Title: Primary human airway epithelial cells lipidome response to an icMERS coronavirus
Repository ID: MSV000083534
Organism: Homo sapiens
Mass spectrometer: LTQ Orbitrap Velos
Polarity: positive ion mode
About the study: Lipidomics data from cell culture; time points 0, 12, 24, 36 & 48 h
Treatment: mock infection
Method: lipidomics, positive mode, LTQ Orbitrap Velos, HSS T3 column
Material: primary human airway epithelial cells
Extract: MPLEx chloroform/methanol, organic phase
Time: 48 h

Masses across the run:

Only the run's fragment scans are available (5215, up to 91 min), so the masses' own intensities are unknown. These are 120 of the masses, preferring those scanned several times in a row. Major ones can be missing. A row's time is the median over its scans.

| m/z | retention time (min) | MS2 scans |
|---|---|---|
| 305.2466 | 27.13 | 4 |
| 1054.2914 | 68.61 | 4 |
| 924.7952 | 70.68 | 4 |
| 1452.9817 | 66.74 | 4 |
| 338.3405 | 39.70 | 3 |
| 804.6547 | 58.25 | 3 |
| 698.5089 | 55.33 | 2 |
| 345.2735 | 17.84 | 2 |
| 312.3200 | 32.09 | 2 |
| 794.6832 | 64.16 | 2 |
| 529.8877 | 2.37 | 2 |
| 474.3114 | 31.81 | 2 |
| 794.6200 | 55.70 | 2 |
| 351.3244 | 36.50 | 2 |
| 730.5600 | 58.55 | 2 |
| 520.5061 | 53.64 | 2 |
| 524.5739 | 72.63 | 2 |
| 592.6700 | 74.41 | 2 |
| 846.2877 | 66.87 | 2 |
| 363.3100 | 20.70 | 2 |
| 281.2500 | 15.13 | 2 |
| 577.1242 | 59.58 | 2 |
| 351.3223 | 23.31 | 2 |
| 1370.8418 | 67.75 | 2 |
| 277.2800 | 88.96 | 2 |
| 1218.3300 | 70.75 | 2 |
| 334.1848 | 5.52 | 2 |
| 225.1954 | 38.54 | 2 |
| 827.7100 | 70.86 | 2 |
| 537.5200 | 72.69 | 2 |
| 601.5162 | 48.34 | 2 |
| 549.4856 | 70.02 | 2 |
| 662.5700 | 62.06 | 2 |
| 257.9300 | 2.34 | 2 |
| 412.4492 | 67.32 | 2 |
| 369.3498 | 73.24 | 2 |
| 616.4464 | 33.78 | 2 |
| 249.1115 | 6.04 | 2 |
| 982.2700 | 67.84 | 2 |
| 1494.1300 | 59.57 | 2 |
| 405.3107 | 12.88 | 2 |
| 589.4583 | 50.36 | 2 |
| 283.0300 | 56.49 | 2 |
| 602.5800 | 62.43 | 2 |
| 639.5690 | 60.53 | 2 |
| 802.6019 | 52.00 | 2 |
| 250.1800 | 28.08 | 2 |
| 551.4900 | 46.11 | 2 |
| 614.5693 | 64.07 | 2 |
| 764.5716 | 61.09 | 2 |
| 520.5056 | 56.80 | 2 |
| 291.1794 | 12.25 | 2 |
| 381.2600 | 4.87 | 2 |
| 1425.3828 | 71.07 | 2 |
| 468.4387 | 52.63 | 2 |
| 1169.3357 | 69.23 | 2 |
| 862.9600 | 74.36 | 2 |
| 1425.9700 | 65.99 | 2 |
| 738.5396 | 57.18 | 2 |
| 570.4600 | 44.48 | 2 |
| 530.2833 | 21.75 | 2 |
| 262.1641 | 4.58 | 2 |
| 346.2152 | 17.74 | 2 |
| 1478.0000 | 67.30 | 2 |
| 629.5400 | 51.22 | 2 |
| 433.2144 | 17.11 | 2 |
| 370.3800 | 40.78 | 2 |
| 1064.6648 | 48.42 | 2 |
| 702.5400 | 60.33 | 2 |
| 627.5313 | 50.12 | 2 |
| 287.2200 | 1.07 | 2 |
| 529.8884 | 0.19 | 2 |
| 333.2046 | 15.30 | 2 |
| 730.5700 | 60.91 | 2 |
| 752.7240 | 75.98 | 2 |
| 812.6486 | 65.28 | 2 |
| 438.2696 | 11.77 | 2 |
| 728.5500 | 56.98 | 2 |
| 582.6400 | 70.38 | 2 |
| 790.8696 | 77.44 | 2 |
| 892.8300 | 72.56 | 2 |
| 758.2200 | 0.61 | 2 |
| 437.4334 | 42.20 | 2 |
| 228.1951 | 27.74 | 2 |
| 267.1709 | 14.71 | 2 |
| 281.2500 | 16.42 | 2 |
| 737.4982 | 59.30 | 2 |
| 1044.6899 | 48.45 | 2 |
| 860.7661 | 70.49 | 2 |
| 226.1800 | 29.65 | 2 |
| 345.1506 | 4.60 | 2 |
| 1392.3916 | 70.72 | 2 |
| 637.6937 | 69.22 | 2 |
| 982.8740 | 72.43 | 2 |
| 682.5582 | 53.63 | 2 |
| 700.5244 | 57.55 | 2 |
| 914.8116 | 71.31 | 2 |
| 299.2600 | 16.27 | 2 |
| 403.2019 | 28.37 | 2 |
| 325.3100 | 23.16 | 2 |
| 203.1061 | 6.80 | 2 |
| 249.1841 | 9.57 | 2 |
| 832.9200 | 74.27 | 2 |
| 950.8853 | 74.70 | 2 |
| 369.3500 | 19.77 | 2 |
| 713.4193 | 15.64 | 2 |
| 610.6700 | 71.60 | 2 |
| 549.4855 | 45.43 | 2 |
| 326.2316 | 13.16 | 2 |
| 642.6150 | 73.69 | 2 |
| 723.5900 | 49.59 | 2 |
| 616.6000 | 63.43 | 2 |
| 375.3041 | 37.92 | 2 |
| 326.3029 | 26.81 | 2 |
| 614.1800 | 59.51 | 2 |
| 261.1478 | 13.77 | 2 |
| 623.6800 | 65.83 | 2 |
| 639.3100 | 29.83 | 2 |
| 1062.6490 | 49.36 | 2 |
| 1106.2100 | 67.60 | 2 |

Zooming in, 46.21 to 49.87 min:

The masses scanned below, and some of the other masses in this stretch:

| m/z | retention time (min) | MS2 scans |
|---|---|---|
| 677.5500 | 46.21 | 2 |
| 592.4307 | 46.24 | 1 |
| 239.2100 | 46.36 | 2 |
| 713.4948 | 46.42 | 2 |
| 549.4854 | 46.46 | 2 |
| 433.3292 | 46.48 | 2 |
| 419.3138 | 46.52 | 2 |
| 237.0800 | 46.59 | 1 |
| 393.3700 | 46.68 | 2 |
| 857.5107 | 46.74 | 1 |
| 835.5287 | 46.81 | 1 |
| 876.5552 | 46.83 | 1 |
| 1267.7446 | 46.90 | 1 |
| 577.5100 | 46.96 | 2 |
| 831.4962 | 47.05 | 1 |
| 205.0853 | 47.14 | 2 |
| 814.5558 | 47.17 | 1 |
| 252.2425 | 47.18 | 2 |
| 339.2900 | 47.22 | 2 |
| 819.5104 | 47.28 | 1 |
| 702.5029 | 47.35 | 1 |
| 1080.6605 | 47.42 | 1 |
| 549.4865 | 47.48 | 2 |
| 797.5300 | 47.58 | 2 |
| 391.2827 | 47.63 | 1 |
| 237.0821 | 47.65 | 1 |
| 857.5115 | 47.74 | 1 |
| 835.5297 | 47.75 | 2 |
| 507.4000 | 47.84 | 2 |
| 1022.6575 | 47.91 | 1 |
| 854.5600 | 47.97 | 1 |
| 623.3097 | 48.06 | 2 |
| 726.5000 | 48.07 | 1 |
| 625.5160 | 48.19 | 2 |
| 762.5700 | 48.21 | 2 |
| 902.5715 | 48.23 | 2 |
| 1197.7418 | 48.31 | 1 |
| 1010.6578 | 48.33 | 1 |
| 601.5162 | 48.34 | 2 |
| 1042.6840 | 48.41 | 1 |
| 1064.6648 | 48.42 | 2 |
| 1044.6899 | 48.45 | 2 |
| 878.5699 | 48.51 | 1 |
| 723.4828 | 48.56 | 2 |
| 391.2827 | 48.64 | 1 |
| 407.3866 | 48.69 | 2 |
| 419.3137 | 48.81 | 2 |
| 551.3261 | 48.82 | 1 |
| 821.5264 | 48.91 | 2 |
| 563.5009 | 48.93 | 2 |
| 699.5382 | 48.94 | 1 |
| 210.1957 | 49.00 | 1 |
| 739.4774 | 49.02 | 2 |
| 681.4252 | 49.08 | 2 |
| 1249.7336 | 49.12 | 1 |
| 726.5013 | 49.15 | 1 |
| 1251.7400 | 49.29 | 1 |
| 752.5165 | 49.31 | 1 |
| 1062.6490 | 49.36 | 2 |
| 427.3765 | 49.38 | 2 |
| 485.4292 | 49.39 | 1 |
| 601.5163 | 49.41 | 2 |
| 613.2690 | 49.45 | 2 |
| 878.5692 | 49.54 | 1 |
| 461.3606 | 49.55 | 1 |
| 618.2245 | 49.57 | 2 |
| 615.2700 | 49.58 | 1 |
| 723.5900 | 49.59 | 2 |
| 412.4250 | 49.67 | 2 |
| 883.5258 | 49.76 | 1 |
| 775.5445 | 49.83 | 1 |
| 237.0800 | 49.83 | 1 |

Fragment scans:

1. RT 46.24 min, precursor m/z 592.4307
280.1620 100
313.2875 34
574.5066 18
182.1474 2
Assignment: The ion is C31H63NO7P+. This scan alone may not settle the call. Some main peaks are unassigned, so the spectrum may be mixed.

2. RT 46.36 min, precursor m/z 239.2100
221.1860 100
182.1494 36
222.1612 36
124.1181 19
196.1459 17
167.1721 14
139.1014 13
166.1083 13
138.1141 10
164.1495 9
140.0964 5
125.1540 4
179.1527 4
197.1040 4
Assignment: The ion is C14H27N2O+. This scan alone may not settle the call. Some main peaks are unassigned, so the spectrum may be mixed.

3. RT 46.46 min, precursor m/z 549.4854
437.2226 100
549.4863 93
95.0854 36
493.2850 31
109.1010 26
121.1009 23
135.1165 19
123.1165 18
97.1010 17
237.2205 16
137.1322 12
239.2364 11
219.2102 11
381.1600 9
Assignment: Small ions: 137.1322 C10H17+, 135.1165 C10H15+, 123.1165 C9H15+, 121.1009 C9H13+, 109.1010 C8H13+, 97.1010 C7H13+, 95.0854 C7H11+.

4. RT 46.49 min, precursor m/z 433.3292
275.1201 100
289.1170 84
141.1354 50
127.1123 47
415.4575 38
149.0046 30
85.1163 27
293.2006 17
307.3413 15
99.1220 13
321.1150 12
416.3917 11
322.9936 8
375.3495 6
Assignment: Best ion formula, uncertain: C27H45O4+. Some main peaks are unassigned, so the spectrum may be mixed.

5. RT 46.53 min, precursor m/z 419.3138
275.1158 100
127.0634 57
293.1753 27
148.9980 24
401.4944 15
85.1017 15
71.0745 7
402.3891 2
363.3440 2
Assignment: The ion is C26H43O4+. This scan alone may not settle the call. Some main peaks are unassigned, so the spectrum may be mixed.

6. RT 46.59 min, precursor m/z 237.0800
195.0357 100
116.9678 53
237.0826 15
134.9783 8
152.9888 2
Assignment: Reads as inorganic or metal-containing ion.

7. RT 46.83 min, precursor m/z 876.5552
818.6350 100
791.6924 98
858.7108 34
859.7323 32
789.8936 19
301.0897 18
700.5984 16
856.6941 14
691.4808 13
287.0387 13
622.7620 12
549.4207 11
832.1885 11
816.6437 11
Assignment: Best ion formula, uncertain: C45H83NO13P+. Some main peaks are unassigned, so the spectrum may be mixed.

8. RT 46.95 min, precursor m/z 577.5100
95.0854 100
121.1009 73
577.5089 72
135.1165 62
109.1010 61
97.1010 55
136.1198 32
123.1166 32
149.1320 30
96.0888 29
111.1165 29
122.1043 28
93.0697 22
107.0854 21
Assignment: Small ions: 149.1320 C11H17+, 135.1165 C10H15+, 123.1166 C9H15+, 121.1009 C9H13+, 111.1165 C8H15+, 109.1010 C8H13+, 107.0854 C8H11+, 97.1010 C7H13+, 95.0854 C7H11+, 93.0697 C7H9+.

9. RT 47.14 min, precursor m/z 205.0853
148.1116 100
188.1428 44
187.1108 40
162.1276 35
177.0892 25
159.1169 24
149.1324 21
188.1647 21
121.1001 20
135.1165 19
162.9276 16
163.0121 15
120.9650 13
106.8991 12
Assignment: Best ion formula, uncertain: C12H13O3+. The call may need more than this one scan.

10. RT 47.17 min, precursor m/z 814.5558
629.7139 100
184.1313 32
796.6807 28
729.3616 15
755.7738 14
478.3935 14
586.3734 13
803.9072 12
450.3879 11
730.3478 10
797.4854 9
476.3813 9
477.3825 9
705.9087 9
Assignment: Best ion formula, uncertain: C44H81NO10P+. Some main peaks are unassigned, so the spectrum may be mixed.

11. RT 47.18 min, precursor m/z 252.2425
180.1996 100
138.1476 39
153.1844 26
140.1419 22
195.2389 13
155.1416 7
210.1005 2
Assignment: The ion is C15H30N3+. This scan alone may not settle the call. Some main peaks are unassigned, so the spectrum may be mixed.

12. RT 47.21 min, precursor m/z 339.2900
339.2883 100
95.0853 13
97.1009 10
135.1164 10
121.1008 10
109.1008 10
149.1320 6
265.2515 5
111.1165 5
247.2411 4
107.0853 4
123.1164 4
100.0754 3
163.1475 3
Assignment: Ion C21H39O3+, likely [M+H-H2O]+ of C21H40O4; structure open.
Assigned peaks:
m/z 95.0853 C7H11+
m/z 97.1009 C7H13+
m/z 107.0853 C8H11+
m/z 109.1008 C8H13+
m/z 111.1165 C8H15+
m/z 121.1008 C9H13+
m/z 123.1164 C9H15+
m/z 135.1164 C10H15+
m/z 149.1320 C11H17+
m/z 163.1475 C12H19+
m/z 247.2411 C18H31+
m/z 265.2515 C18H33O+
m/z 339.2883 precursor

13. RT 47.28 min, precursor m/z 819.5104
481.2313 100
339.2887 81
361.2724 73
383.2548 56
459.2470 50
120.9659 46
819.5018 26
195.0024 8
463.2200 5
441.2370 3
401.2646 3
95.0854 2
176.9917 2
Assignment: Ion C44H77NaO10P+, likely [M+Na]+ of C44H77O10P; structure open.
Assigned peaks:
m/z 195.0024 C3H9NaO6P+
m/z 339.2887 C21H39O3+
m/z 361.2724 C23H37O3+
m/z 459.2470 C21H41NaO7P+
m/z 463.2200 C23H37NaO6P+
m/z 481.2313 C23H39NaO7P+

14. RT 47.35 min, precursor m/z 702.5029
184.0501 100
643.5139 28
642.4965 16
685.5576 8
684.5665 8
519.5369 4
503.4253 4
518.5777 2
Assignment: The ion is C38H73NO8P+. This scan alone may not settle the call.

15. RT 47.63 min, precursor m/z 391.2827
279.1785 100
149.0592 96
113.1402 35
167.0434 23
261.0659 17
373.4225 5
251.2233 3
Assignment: Best ion formula, uncertain: C24H39O4+. Some main peaks are unassigned, so the spectrum may be mixed.

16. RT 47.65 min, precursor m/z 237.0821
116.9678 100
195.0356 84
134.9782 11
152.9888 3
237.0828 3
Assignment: Reads as inorganic or metal-containing ion.

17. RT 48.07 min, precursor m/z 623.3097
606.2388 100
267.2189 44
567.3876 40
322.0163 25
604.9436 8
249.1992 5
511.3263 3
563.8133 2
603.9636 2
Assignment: Best ion formula, uncertain: C38H43N2O6+. Some main peaks are unassigned, so the spectrum may be mixed.

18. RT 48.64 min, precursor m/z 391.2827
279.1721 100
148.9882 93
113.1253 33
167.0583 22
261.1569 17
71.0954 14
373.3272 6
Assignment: Best ion formula, uncertain: C24H39O4+. This scan alone may not settle the call. Some main peaks are unassigned, so the spectrum may be mixed.

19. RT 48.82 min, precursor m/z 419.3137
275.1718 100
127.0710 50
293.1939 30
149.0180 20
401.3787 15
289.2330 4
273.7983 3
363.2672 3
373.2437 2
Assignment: The ion is C26H43O4+. This scan alone may not settle the call. Some main peaks are unassigned, so the spectrum may be mixed.

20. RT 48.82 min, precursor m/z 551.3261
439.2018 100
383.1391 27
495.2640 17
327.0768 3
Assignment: Tentatively bis(2,4-ditert-butylphenyl) phenyl phosphate, CC(C)(C)c1ccc(OP(=O)(Oc2ccccc2)Oc2ccc(C(C)(C)C)cc2C(C)(C)C)c(C(C)(C)C)c1 or a related isomer (C34H47O4P, [M+H]+). Likely class: Organic phosphoric acids and derivatives.
Chance of each structure for C34H47O4P [M+H]+:
bis(2,4-ditert-butylphenyl) phenyl phosphate, CC(C)(C)c1ccc(OP(=O)(Oc2ccccc2)Oc2ccc(C(C)(C)C)cc2C(C)(C)C)c(C(C)(C)C)c1: 0.34
other: 0.66
Assigned peaks:
m/z 383.1391 C22H24O4P+
m/z 439.2018 C26H32O4P+
m/z 495.2640 C30H40O4P+

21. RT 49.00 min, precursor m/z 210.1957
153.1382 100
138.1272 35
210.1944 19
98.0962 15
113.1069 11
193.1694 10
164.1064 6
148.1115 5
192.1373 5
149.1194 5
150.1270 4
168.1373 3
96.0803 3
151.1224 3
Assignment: Ion C12H24N3+, likely [M+H]+ of C12H23N3; structure open.
Assigned peaks:
m/z 98.0962 C6H12N+
m/z 113.1069 C6H13N2+
m/z 138.1272 C9H16N+
m/z 150.1270 C10H16N+
m/z 153.1382 C9H17N2+
m/z 193.1694 C12H21N2+
m/z 210.1944 precursor

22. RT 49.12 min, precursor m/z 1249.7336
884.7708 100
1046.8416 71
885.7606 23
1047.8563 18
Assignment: Tentatively CCCCCCCCCCCCCC=CC(O)C(COC1OC(CO)C(OC2OC(CO)C(OC3OC(CO)C(O)C(O)C3NC(C)=O)C(OC3OC(CO)C(O)C(O)C3O)C2O)C(O)C1O)NC(=O)CCCCCCCCCCCCCCC or a related isomer (C60H110N2O23, [M+Na]+). Likely class: Sphingolipids. This scan alone may not settle the call.

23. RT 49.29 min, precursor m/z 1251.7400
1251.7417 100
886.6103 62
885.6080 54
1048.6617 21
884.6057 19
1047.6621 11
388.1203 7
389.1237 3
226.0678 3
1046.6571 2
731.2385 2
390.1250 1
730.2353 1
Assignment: Ion C60H110N2NaO23+, likely [M+Na]+ of C60H110N2O23; structure open. The selected precursor is its M+2 isotope peak.

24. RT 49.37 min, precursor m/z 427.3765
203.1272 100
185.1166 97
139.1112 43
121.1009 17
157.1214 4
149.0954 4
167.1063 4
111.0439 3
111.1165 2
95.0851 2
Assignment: Ion C26H51O4+, likely [M+H]+ of C26H50O4; structure open. Likely class: Fatty Acyls.
Chance of each structure for C26H50O4 [M+H]+:
bis (2ethylhexyl) sebacate, CCCCC(CC)COC(=O)CCCCCCCCC(=O)OCC(CC)CCCC: 0.22
Dioctyl sebacate, CCCCCCCCOC(=O)CCCCCCCCC(=O)OCCCCCCCC: 0.09
other: 0.69
Assigned peaks:
m/z 121.1009 C9H13+
m/z 139.1112 C9H15O+
m/z 149.0954 C10H13O+
m/z 157.1214 C9H17O2+
m/z 185.1166 C10H17O3+
m/z 203.1272 C10H19O4+

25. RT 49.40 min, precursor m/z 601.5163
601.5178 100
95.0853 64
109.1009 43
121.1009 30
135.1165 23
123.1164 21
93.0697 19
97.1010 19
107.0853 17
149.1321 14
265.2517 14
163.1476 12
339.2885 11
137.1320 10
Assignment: Ion C39H69O4+, likely [M+H-H2O]+ of C39H70O5; structure open.
Assigned peaks:
m/z 93.0697 C7H9+
m/z 95.0853 C7H11+
m/z 97.1010 C7H13+
m/z 107.0853 C8H11+
m/z 109.1009 C8H13+
m/z 121.1009 C9H13+
m/z 123.1164 C9H15+
m/z 135.1165 C10H15+
m/z 137.1320 C10H17+
m/z 149.1321 C11H17+
m/z 163.1476 C12H19+
m/z 265.2517 C18H33O+
m/z 339.2885 C21H39O3+
m/z 601.5178 precursor

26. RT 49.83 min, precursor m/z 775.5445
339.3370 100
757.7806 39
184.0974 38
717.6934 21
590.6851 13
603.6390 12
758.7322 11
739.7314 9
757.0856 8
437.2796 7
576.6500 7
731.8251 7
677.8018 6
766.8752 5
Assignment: Best ion formula, uncertain: C42H80O10P+. This scan alone may not settle the call. Some main peaks are unassigned, so the spectrum may be mixed.

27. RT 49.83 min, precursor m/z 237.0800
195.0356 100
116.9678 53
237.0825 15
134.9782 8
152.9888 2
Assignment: Reads as inorganic or metal-containing ion.

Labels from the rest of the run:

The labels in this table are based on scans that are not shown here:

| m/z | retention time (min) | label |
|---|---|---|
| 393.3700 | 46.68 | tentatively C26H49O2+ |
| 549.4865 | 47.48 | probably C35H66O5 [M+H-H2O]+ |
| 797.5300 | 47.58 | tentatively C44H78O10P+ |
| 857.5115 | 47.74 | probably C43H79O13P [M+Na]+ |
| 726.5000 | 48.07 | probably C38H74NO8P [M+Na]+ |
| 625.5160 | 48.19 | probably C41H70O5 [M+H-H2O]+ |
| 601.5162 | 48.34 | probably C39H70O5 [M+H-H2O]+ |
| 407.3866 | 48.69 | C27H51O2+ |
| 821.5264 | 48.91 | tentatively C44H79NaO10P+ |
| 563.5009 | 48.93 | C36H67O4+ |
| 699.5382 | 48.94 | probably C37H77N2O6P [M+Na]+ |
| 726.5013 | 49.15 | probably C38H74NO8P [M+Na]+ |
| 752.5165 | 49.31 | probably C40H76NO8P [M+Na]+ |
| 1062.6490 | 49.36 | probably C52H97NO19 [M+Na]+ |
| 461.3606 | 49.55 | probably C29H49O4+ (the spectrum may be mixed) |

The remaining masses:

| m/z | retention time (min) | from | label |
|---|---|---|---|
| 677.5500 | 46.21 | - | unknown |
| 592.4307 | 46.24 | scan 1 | probably C31H63NO7P+ (the spectrum may be mixed) |
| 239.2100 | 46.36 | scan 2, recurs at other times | probably C14H27N2O+ (the spectrum may be mixed) (perhaps background, or a peak's tail) |
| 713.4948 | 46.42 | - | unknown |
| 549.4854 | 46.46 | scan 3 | unknown |
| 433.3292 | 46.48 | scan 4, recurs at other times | tentatively C27H45O4+ (the spectrum may be mixed) (perhaps background, or a peak's tail) |
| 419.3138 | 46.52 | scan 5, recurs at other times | probably C26H43O4+ (the spectrum may be mixed) (perhaps background, or a peak's tail) |
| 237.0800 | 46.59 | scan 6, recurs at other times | probably an inorganic or metal-containing ion (perhaps background, or a peak's tail) |
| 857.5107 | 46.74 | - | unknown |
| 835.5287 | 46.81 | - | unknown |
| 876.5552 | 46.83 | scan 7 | tentatively C45H83NO13P+ (the spectrum may be mixed) |
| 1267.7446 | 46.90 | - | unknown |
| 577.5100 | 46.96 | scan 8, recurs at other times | unknown (perhaps background, or a peak's tail) |
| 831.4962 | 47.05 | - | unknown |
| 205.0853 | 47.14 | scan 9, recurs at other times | tentatively C12H13O3+ (perhaps background, or a peak's tail) |
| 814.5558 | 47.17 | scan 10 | tentatively C44H81NO10P+ (the spectrum may be mixed) |
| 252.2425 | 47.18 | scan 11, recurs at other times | probably C15H30N3+ (the spectrum may be mixed) (perhaps background, or a peak's tail) |
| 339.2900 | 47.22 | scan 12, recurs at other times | probably C21H40O4 [M+H-H2O]+ (perhaps background, or a peak's tail) |
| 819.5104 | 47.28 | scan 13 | probably C44H77O10P [M+Na]+ |
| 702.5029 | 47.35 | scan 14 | probably C38H73NO8P+ |
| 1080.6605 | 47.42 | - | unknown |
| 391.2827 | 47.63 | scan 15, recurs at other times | tentatively C24H39O4+ (the spectrum may be mixed) (perhaps background, or a peak's tail) |
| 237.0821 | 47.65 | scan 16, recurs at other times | probably an inorganic or metal-containing ion (perhaps background, or a peak's tail) |
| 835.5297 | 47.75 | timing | probably [M+H]+ of the molecule that gives 857.5115 (C43H79O13P) |
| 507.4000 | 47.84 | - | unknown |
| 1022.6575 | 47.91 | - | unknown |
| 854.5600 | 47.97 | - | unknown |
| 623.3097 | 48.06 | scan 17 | tentatively C38H43N2O6+ (the spectrum may be mixed) |
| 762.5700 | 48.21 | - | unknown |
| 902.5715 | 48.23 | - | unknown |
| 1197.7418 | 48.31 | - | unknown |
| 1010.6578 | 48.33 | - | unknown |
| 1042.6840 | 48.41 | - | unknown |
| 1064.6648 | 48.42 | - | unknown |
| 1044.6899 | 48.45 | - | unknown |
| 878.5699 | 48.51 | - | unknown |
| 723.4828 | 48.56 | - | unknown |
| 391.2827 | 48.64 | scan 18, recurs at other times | tentatively C24H39O4+ (the spectrum may be mixed) (perhaps background, or a peak's tail) |
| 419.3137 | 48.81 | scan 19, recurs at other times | probably C26H43O4+ (the spectrum may be mixed) (perhaps background, or a peak's tail) |
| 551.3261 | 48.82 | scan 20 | tentatively bis(2,4-ditert-butylphenyl) phenyl phosphate or an isomer, C34H47O4P [M+H]+, usually a lab contaminant |
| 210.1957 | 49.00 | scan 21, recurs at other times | probably C12H23N3 [M+H]+ (perhaps background, or a peak's tail) |
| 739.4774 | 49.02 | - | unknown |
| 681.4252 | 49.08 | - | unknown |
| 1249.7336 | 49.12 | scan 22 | tentatively CCCCCCCCCCCCCC=CC(O)C(COC1OC(CO)C(OC2OC(CO)C(OC3OC(CO)C(O)C(O)C3NC(C)=O)C(OC3OC(CO)C(O)C(O)C3O)C2O)C(O)C1O)NC(=O)CCCCCCCCCCCCCCC or an isomer, C60H110N2O23 [M+Na]+ |
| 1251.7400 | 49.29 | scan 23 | perhaps an isotope peak of C60H110N2NaO23+ |
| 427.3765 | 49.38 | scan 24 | probably C26H50O4 [M+H]+ |
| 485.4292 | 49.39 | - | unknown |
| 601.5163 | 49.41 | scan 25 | probably C39H70O5 [M+H-H2O]+ |
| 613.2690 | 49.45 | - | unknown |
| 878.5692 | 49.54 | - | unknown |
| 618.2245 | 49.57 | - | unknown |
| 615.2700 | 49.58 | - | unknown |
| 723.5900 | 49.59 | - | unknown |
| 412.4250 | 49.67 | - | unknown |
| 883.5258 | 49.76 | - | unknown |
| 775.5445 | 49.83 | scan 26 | tentatively C42H80O10P+ (the spectrum may be mixed) |
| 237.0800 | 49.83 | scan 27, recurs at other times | probably an inorganic or metal-containing ion (perhaps background, or a peak's tail) |

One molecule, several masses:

- At 47.74 min, 2 masses probably come from one molecule, C43H79O13P: 857.5115 [M+Na]+ and 835.5297 [M+H]+.